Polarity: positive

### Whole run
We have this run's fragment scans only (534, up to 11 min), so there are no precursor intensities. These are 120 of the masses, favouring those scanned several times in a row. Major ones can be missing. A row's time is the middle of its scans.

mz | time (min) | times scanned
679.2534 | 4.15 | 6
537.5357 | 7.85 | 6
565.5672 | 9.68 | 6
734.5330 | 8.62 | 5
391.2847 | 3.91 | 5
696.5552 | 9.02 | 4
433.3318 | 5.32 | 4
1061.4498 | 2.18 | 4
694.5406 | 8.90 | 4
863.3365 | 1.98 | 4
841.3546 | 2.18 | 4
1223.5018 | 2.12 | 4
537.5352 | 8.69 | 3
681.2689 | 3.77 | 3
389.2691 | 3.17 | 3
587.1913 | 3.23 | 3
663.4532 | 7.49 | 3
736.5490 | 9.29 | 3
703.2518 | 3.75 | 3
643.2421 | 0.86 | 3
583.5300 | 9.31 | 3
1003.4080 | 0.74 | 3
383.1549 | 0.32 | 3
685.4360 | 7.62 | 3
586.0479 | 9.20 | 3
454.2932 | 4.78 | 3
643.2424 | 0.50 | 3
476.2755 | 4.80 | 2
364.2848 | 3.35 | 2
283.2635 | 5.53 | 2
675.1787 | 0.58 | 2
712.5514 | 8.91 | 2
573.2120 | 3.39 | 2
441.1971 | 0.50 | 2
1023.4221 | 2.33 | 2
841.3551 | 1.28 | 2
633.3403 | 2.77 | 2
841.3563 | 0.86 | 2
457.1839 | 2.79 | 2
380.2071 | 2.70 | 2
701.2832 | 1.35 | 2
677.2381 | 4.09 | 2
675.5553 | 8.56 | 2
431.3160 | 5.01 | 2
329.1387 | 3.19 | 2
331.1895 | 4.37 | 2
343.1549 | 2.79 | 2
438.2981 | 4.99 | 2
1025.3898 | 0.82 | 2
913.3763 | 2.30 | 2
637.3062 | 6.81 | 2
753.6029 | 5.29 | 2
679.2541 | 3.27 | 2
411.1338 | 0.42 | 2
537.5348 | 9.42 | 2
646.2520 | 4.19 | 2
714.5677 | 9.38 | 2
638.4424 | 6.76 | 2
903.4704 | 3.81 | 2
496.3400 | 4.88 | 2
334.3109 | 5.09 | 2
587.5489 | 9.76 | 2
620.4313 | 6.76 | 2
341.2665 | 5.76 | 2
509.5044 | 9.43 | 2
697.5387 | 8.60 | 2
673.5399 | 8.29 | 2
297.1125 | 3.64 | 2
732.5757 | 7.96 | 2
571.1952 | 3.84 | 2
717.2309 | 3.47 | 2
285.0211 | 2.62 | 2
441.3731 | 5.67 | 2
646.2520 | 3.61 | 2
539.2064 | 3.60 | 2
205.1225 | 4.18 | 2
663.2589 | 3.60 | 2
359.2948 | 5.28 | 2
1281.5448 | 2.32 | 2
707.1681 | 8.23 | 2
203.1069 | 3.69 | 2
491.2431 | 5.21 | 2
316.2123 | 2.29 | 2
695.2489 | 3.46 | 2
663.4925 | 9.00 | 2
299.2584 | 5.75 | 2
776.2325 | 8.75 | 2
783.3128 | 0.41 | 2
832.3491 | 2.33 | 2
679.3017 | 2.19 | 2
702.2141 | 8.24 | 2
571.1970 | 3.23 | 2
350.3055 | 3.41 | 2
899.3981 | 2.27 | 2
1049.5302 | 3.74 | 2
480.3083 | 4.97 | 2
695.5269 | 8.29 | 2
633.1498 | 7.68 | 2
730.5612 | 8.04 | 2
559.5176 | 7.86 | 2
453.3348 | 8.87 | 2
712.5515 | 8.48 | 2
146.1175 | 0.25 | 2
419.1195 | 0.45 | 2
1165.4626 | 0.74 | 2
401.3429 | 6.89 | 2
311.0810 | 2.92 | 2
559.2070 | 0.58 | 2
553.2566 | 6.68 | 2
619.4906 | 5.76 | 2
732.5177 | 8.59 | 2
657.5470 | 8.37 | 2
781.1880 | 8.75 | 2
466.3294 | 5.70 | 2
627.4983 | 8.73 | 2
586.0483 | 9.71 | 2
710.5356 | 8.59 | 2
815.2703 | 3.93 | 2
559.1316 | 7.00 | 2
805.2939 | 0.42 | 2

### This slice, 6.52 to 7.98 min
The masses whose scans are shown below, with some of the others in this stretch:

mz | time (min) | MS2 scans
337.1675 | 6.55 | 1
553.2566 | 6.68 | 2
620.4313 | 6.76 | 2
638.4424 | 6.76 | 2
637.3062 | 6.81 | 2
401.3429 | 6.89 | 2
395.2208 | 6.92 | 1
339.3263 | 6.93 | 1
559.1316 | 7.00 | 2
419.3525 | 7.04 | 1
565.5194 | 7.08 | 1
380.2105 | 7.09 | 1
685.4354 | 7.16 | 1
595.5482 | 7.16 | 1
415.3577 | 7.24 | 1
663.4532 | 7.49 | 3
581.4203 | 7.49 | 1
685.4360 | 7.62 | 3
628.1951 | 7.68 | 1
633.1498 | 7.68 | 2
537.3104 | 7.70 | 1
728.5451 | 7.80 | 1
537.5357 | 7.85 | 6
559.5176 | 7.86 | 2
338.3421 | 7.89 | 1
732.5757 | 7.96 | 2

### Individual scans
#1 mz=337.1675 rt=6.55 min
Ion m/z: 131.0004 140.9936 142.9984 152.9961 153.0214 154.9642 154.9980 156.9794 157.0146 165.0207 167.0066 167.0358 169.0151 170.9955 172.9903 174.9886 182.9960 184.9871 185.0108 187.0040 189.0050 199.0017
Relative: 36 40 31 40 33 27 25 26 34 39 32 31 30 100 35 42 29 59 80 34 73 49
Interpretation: Reads as metal adduct ion.

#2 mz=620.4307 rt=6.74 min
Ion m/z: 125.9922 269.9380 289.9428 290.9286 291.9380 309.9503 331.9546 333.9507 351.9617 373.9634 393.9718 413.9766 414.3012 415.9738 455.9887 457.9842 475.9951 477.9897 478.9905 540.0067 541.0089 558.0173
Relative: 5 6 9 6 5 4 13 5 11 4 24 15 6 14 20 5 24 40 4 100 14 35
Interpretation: Best ion formula, uncertain: C39H58NO5+. This ion alone may not settle the call. Some main peaks are unassigned, so the spectrum may be mixed.

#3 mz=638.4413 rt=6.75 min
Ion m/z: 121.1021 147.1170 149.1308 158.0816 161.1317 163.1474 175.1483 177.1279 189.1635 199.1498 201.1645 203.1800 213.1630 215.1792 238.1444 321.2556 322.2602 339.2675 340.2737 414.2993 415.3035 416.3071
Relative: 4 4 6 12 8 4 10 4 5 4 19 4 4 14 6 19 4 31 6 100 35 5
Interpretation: Ion C39H60NO6+, likely [M+H]+ of C39H59NO6; structure open.

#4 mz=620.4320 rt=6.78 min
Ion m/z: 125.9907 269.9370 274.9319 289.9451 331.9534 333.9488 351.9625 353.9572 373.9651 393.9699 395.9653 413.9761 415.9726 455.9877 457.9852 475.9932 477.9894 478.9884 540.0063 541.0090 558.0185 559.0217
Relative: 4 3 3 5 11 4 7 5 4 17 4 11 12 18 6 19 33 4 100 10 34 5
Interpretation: Best ion formula, uncertain: C39H58NO5+. This ion alone may not settle the call. Some main peaks are unassigned, so the spectrum may be mixed.

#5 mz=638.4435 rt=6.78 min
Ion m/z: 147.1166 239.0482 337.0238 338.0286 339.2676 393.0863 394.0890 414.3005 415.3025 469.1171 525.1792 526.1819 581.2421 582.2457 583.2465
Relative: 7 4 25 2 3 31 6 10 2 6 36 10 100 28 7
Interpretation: Best ion formula, uncertain: C39H60NO6+. This scan alone may not settle the call. Some main peaks are unassigned, so the spectrum may be mixed.

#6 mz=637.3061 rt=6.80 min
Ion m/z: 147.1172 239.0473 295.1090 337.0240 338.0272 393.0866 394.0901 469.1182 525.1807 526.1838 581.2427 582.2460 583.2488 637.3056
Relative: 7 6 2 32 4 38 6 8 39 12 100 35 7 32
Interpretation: Best ion formula, uncertain: C33H51O8P2+.
Peak assignments:
- 147.1172 C11H15+
- 239.0473 C11H12O4P+
- 337.0240 C11H15O8P2+
- 393.0866 C15H23O8P2+
- 469.1182 C21H27O8P2+
- 525.1807 C25H35O8P2+
- 581.2427 C29H43O8P2+
- 637.3056 precursor
Possible structures for C33H50O8P2 [M+H]+ (probability):
- CC(C)(C)c1ccc(OP2(=O)OCC3(CO2)COP(=O)(Oc2ccc(C(C)(C)C)cc2C(C)(C)C)OC3)c(C(C)(C)C)c1: 0.47
- none of these: 0.53

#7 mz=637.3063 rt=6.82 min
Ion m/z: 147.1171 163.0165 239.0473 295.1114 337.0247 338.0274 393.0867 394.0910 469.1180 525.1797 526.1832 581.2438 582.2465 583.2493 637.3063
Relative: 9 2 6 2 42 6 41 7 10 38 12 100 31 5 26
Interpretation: Best ion formula, uncertain: C33H51O8P2+.
Peak assignments:
- 147.1171 C11H15+
- 239.0473 C11H12O4P+
- 337.0247 C11H15O8P2+
- 393.0867 C15H23O8P2+
- 469.1180 C21H27O8P2+
- 525.1797 C25H35O8P2+
- 581.2438 C29H43O8P2+
- 637.3063 precursor
Possible structures for C33H50O8P2 [M+H]+ (probability):
- CC(C)(C)c1ccc(OP2(=O)OCC3(CO2)COP(=O)(Oc2ccc(C(C)(C)C)cc2C(C)(C)C)OC3)c(C(C)(C)C)c1: 0.47
- none of these: 0.53

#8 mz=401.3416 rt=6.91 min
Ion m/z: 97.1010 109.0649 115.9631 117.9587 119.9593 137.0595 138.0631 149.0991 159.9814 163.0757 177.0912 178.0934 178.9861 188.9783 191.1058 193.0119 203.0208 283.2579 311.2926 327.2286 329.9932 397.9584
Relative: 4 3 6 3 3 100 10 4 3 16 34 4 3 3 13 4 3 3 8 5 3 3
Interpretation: Ion C27H45O2+, likely [M+H]+ of C27H44O2; structure open. This scan alone may not settle the call.
Peak assignments:
- 137.0595 C8H9O2+
- 163.0757 C10H11O2+
- 177.0912 C11H13O2+
- 191.1058 C12H15O2+
Possible structures for C27H44O2 [M+H]+ (probability):
- 2,8-dimethyl-2-(4,8,12-trimethyltridecyl)chromen-6-ol, Cc1cc(O)cc2c1OC(C)(CCCC(C)CCCC(C)CCCC(C)C)C=C2: 0.12
- CC(=CCCC(C)CCCC1(C)CCc2cc(O)cc(C)c2O1)CCCC(C)C: 0.05
- CC(C)=CCCC(C)CCCC(C)CCCC1(C)CCc2cc(O)cc(C)c2O1: 0.04
- CC(=CCCC1(C)CCc2cc(O)cc(C)c2O1)CCCC(C)CCCC(C)C: 0.03
- none of these: 0.76

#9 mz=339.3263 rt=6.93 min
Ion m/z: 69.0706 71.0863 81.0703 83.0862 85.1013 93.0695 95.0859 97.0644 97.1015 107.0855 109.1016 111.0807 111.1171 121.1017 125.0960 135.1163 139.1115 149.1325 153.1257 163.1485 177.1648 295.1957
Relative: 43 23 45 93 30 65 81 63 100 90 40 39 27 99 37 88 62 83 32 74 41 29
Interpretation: Ion C22H43O2+, likely [M+H]+ of C22H42O2; structure open.
Peak assignments:
- 69.0706 C5H9+
- 71.0863 C5H11+
- 81.0703 C6H9+
- 83.0862 C6H11+
- 85.1013 C6H13+
- 93.0695 C7H9+
- 95.0859 C7H11+
- 97.0644 C6H9O+
- 97.1015 C7H13+
- 107.0855 C8H11+
- 109.1016 C8H13+
- 111.0807 C7H11O+
- 111.1171 C8H15+
- 121.1017 C9H13+
- 125.0960 C8H13O+
- 135.1163 C10H15+
- 139.1115 C9H15O+
- 149.1325 C11H17+
- 163.1485 C12H19+
- 177.1648 C13H21+

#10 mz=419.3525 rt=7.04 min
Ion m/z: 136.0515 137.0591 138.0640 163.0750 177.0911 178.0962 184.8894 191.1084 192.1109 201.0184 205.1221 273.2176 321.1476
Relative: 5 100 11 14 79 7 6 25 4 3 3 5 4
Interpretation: Ion C27H47O3+, likely [M+H]+ of C27H46O3; structure open. Class: Prenol lipids.
Peak assignments:
- 137.0591 C8H9O2+
- 163.0750 C10H11O2+
- 177.0911 C11H13O2+
Possible structures for C27H46O3 [M+H]+ (probability):
- Cc1cc(O)cc2c1OC(C)(CCCC(C)CCCC(C)CCCC(C)CO)CC2: 0.49
- none of these: 0.51

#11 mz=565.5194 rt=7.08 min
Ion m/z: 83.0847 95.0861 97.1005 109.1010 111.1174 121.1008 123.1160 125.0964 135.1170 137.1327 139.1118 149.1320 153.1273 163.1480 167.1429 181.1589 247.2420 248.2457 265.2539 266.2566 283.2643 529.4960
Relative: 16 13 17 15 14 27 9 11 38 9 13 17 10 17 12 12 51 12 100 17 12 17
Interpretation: Ion formula C36H69O4+; adduct and structure open.
Peak assignments:
- 83.0847 C6H11+
- 95.0861 C7H11+
- 97.1005 C7H13+
- 109.1010 C8H13+
- 111.1174 C8H15+
- 121.1008 C9H13+
- 123.1160 C9H15+
- 125.0964 C8H13O+
- 135.1170 C10H15+
- 137.1327 C10H17+
- 139.1118 C9H15O+
- 149.1320 C11H17+
- 153.1273 C10H17O+
- 163.1480 C12H19+
- 167.1429 C11H19O+
- 181.1589 C12H21O+
- 247.2420 C18H31+
- 283.2643 C18H35O2+

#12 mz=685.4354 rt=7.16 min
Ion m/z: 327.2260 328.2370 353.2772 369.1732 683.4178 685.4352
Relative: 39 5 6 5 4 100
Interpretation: Best ion formula, uncertain: C42H63NaO4P+. This ion alone may not settle the call.

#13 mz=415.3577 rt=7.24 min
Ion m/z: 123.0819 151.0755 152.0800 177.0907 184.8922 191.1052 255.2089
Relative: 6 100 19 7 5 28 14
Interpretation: Tentative formulas, best first: C28H47O2+ 0.61. If C28H47O2+: assigned product ions: 177.0907 C11H13O2+, 151.0755 C9H11O2+.

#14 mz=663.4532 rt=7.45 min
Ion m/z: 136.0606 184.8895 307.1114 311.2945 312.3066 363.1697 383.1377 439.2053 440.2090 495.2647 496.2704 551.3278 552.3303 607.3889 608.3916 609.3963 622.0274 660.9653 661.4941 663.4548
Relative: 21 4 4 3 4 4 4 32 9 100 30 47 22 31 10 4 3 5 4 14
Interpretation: Tris(2,4-di-tert-butylphenyl)phosphate, C42H63O4P, [M+H]+, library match (level 2). SMILES CC(C)(C)c1ccc(OP(=O)(Oc2ccc(C(C)(C)C)cc2C(C)(C)C)Oc2ccc(C(C)(C)C)cc2C(C)(C)C)c(C(C)(C)C)c1.
Peak assignments:
- 495.2647 C30H40O4P+
- 551.3278 C34H48O4P+
- 663.4548 precursor

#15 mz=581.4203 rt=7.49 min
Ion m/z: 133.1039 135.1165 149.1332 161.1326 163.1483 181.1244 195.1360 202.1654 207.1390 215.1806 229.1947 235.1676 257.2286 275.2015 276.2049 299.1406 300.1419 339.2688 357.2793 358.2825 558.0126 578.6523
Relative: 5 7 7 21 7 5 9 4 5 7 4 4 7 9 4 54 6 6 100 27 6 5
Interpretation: By mass alone: 163.1483 C12H19+, 161.1326 C12H17+, 135.1165 C10H15+.

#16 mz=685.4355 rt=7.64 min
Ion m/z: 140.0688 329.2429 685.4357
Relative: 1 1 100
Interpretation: Ion formula C42H63NaO4P+; adduct and structure open. This ion alone may not settle the call.

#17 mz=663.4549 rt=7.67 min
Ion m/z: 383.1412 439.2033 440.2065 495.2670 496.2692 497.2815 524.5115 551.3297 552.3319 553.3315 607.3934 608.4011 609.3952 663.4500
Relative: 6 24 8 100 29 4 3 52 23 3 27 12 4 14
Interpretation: Neutral formula C42H63O4P ([M+H]+); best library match Tris(2,4-di-tert-butylphenyl)phosphate, SMILES CC(C)(C)c1ccc(OP(=O)(Oc2ccc(C(C)(C)C)cc2C(C)(C)C)Oc2ccc(C(C)(C)C)cc2C(C)(C)C)c(C(C)(C)C)c1.
Peak assignments:
- 383.1412 C22H24O4P+
- 439.2033 C26H32O4P+
- 495.2670 C30H40O4P+
- 551.3297 C34H48O4P+
- 663.4500 precursor

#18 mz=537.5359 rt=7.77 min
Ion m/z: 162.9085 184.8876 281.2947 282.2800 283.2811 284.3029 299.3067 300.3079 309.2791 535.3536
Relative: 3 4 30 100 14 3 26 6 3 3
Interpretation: [M+H]+ of C34H68N2O2; a weak lead is N-[2-(hexadecanoylamino)ethyl]hexadecanamide, CCCCCCCCCCCCCCCC(=O)NCCNC(=O)CCCCCCCCCCCCCCC or something close to it.
Peak assignments:
- 281.2947 C18H37N2+
- 282.2800 C18H36NO+
- 299.3067 C18H39N2O+

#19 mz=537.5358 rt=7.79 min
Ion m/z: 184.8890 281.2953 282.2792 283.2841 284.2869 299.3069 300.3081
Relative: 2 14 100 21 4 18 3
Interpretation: [M+H]+ of C34H68N2O2; a weak lead is N-[2-(hexadecanoylamino)ethyl]hexadecanamide, CCCCCCCCCCCCCCCC(=O)NCCNC(=O)CCCCCCCCCCCCCCC or something close to it.
Peak assignments:
- 281.2953 C18H37N2+
- 282.2792 C18H36NO+

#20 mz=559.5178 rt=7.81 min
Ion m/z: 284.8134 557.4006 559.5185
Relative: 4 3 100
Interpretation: Comes out with scan 18, and together they fit one molecule, C34H68N2O2, as [M+H]+ there and [M+Na]+ here. That would make the ion C34H68N2NaO2+.

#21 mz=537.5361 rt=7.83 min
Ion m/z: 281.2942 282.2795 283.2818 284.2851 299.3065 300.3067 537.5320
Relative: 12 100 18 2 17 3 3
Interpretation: [M+H]+ of C34H68N2O2; a weak lead is N-[2-(hexadecanoylamino)ethyl]hexadecanamide, CCCCCCCCCCCCCCCC(=O)NCCNC(=O)CCCCCCCCCCCCCCC or something close to it. Class: Fatty Acyls.
Peak assignments:
- 282.2795 C18H36NO+
- 299.3065 C18H39N2O+
- 537.5320 precursor

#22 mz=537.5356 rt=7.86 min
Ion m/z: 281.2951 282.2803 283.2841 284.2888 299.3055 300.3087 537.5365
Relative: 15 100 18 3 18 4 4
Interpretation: [M+H]+ of C34H68N2O2; a weak lead is N-[2-(hexadecanoylamino)ethyl]hexadecanamide, CCCCCCCCCCCCCCCC(=O)NCCNC(=O)CCCCCCCCCCCCCCC or something close to it.
Peak assignments:
- 281.2951 C18H37N2+
- 282.2803 C18H36NO+
- 299.3055 C18H39N2O+
- 537.5365 precursor

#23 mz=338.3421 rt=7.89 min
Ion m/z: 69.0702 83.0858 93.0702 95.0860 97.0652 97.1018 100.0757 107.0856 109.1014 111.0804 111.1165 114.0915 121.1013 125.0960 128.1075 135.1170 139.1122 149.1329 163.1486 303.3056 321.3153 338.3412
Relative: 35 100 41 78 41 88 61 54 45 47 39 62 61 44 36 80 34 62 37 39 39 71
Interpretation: Ion C22H44NO+, likely [M+H]+ of C22H43NO; structure open.
Peak assignments:
- 69.0702 C5H9+
- 83.0858 C6H11+
- 93.0702 C7H9+
- 95.0860 C7H11+
- 97.0652 C6H9O+
- 97.1018 C7H13+
- 100.0757 C5H10NO+
- 107.0856 C8H11+
- 109.1014 C8H13+
- 111.0804 C7H11O+
- 111.1165 C8H15+
- 114.0915 C6H12NO+
- 121.1013 C9H13+
- 125.0960 C8H13O+
- 128.1075 C7H14NO+
- 135.1170 C10H15+
- 139.1122 C9H15O+
- 149.1329 C11H17+
- 163.1486 C12H19+
- 303.3056 C22H39+
- 321.3153 C22H41O+
- 338.3412 precursor

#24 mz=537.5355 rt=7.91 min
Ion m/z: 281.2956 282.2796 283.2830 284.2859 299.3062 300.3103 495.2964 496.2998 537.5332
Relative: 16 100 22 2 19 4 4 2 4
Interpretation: [M+H]+ of C34H68N2O2; a weak lead is N-[2-(hexadecanoylamino)ethyl]hexadecanamide, CCCCCCCCCCCCCCCC(=O)NCCNC(=O)CCCCCCCCCCCCCCC or something close to it.
Peak assignments:
- 281.2956 C18H37N2+
- 282.2796 C18H36NO+
- 299.3062 C18H39N2O+
- 537.5332 precursor

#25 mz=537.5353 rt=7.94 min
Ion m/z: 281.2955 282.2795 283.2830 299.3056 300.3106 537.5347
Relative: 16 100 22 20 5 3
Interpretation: [M+H]+ of C34H68N2O2; a weak lead is N-[2-(hexadecanoylamino)ethyl]hexadecanamide, CCCCCCCCCCCCCCCC(=O)NCCNC(=O)CCCCCCCCCCCCCCC or something close to it.
Peak assignments:
- 281.2955 C18H37N2+
- 282.2795 C18H36NO+
- 299.3056 C18H39N2O+
- 537.5347 precursor

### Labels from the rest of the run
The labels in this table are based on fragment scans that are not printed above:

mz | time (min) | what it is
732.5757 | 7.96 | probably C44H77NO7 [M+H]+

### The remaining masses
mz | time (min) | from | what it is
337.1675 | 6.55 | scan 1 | probably a metal adduct ion
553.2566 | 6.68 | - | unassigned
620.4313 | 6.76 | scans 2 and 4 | tentatively C39H58NO5+ (the spectrum may be mixed)
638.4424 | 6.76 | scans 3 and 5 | probably C39H59NO6 [M+H]+
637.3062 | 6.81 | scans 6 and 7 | tentatively C33H51O8P2+
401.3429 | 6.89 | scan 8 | probably C27H44O2 [M+H]+
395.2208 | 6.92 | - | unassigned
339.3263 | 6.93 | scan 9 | probably C22H42O2 [M+H]+
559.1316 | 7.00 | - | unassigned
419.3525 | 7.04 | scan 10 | probably C27H46O3 [M+H]+
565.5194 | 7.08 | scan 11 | C36H69O4+
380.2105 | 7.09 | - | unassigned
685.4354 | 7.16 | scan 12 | tentatively C42H63NaO4P+
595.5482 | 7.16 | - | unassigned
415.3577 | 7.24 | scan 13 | unassigned
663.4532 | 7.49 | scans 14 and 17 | putatively Tris(2,4-di-tert-butylphenyl)phosphate, C42H63O4P [M+H]+, usually a lab contaminant
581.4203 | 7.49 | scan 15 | unassigned
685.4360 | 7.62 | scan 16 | probably C42H63NaO4P+
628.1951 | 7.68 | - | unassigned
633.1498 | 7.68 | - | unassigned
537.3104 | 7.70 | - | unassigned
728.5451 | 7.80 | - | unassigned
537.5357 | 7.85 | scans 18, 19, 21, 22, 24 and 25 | tentatively N-[2-(hexadecanoylamino)ethyl]hexadecanamide or an isomer, C34H68N2O2 [M+H]+, usually a lab contaminant
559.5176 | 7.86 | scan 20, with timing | probably [M+Na]+ of the molecule that gives 537.5357 (tentatively N-[2-(hexadecanoylamino)ethyl]hexadecanamide or an isomer), usually a lab contaminant
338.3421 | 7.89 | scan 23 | probably C22H43NO [M+H]+

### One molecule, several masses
- At 7.85 min, 2 masses probably come from one molecule, tentatively N-[2-(hexadecanoylamino)ethyl]hexadecanamide or an isomer (C34H68N2O2), usually a lab contaminant: 537.5357 [M+H]+ and 559.5176 [M+Na]+.